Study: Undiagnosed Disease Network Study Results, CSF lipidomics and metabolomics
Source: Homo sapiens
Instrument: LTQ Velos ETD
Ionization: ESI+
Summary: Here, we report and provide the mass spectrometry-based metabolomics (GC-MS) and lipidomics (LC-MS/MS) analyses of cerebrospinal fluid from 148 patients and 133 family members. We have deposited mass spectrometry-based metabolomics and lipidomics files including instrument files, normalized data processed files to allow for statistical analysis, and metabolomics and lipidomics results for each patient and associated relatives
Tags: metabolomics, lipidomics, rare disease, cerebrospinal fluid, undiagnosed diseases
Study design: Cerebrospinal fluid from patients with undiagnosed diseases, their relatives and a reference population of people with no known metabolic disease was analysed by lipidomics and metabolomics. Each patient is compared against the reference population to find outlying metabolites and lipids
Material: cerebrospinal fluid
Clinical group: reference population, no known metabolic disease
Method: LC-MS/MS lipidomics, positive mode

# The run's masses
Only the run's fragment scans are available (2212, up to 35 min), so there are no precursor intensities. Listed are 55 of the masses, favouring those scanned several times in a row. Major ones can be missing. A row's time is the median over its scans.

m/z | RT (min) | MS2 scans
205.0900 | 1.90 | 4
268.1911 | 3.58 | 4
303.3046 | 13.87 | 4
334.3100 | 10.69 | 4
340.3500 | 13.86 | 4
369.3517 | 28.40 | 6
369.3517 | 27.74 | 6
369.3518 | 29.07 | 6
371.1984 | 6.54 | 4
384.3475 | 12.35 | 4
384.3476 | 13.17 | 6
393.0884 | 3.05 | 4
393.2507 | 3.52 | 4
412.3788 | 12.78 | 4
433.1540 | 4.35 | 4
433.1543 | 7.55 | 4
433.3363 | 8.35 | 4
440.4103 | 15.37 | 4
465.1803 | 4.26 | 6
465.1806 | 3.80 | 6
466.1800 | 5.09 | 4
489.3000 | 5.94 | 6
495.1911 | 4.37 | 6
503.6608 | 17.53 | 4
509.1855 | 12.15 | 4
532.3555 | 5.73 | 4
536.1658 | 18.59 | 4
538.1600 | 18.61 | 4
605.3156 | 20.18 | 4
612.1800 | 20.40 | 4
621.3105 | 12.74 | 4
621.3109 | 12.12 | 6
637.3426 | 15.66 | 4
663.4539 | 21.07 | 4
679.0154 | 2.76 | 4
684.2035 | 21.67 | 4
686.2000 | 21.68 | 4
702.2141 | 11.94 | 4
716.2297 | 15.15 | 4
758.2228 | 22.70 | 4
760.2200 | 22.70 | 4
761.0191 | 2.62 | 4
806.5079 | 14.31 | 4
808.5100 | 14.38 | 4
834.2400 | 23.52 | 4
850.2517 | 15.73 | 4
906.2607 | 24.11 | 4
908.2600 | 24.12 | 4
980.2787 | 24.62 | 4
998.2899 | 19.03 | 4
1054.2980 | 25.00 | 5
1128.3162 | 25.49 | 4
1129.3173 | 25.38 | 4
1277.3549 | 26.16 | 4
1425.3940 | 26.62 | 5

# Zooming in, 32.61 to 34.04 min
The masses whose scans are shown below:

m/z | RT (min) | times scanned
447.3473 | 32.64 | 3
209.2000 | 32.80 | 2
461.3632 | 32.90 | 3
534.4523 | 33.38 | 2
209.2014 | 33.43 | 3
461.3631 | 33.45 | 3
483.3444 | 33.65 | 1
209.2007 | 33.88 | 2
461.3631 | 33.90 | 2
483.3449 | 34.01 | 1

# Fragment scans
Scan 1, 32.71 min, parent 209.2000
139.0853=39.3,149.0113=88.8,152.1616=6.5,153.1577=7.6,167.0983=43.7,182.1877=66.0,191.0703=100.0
Reads as siloxane background ion. This scan alone may not settle the call. Estimated probability 0.91.

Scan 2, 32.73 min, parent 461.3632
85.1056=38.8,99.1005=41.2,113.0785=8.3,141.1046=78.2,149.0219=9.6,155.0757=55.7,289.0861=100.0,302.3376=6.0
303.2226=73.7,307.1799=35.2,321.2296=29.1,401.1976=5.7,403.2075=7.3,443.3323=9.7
Best ion formula, uncertain: C29H49O4+. This scan alone may not settle the call. Much of the strong signal is not assigned to this ion.

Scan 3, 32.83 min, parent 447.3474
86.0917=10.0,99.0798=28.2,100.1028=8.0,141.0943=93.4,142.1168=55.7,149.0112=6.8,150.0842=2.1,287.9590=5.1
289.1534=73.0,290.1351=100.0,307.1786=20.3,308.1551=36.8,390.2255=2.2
Best ion formula, uncertain: C28H47O4+. Much of the strong signal is not assigned to this ion.

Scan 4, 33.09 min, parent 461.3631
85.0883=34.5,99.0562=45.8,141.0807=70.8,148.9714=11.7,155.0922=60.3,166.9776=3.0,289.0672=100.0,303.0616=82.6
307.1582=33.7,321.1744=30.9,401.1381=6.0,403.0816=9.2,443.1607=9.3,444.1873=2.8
Best ion formula, uncertain: C29H49O4+. Another ion of the same compound would help confirm this. Much of the strong signal is not assigned to this ion.

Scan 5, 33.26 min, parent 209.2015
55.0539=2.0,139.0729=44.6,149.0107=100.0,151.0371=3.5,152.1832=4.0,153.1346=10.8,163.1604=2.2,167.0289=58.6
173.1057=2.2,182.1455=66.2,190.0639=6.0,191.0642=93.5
Best ion formula, uncertain: C13H25N2+. This scan alone may not settle the call. Much of the strong signal is not assigned to this ion.

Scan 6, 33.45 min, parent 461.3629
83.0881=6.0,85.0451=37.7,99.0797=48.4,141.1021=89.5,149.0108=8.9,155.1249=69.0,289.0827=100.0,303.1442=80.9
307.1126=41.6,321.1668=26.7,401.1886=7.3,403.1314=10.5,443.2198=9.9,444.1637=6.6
Best ion formula, uncertain: C29H49O4+. Much of the strong signal is not assigned to this ion.

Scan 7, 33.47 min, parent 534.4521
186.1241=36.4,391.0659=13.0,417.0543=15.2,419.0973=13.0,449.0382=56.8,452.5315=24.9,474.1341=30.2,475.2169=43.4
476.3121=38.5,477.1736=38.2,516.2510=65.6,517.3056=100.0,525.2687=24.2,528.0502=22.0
Best ion formula, uncertain: C33H60NO4+. This scan alone may not settle the call. Much of the strong signal is not assigned to this ion.

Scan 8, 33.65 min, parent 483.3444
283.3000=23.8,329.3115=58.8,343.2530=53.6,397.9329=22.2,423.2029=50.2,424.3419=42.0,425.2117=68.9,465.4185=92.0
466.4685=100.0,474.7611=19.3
Best ion formula, uncertain: C29H48NaO4+. Another ion of the same compound would help confirm this.

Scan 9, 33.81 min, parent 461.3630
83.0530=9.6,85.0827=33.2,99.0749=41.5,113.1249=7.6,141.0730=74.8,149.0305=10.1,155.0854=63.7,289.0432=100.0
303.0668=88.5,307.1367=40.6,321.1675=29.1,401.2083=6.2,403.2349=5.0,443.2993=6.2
Best ion formula, uncertain: C29H49O4+. Another ion of the same compound would help confirm this. Much of the strong signal is not assigned to this ion.

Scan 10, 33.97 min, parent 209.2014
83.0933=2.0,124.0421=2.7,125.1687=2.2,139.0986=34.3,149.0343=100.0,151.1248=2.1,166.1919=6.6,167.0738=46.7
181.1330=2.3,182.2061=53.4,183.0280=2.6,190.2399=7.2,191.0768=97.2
Reads as siloxane background ion. This scan alone may not settle the call. Estimated probability 0.93.

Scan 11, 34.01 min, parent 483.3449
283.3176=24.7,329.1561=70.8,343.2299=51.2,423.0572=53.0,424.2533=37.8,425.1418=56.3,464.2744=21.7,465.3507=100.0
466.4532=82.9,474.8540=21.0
Best ion formula, uncertain: C29H48NaO4+. Another ion of the same compound would help confirm this.

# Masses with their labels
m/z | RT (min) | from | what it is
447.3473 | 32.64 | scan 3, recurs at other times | tentatively C28H47O4+ (the spectrum may be mixed) (perhaps background, or a peak's tail)
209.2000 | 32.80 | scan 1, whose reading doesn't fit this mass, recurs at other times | unassigned (perhaps background, or a peak's tail)
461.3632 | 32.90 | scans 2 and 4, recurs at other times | tentatively C29H49O4+ (the spectrum may be mixed) (perhaps background, or a peak's tail)
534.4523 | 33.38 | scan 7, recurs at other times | tentatively C33H60NO4+ (the spectrum may be mixed) (perhaps background, or a peak's tail)
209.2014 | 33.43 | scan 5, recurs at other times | tentatively C13H25N2+ (the spectrum may be mixed) (perhaps background, or a peak's tail)
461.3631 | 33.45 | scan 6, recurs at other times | tentatively C29H49O4+ (the spectrum may be mixed) (perhaps background, or a peak's tail)
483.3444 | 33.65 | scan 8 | tentatively C29H48NaO4+
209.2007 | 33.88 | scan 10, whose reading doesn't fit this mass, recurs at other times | unassigned (perhaps background, or a peak's tail)
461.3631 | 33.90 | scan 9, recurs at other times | tentatively C29H49O4+ (the spectrum may be mixed) (perhaps background, or a peak's tail)
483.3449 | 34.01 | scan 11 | tentatively C29H48NaO4+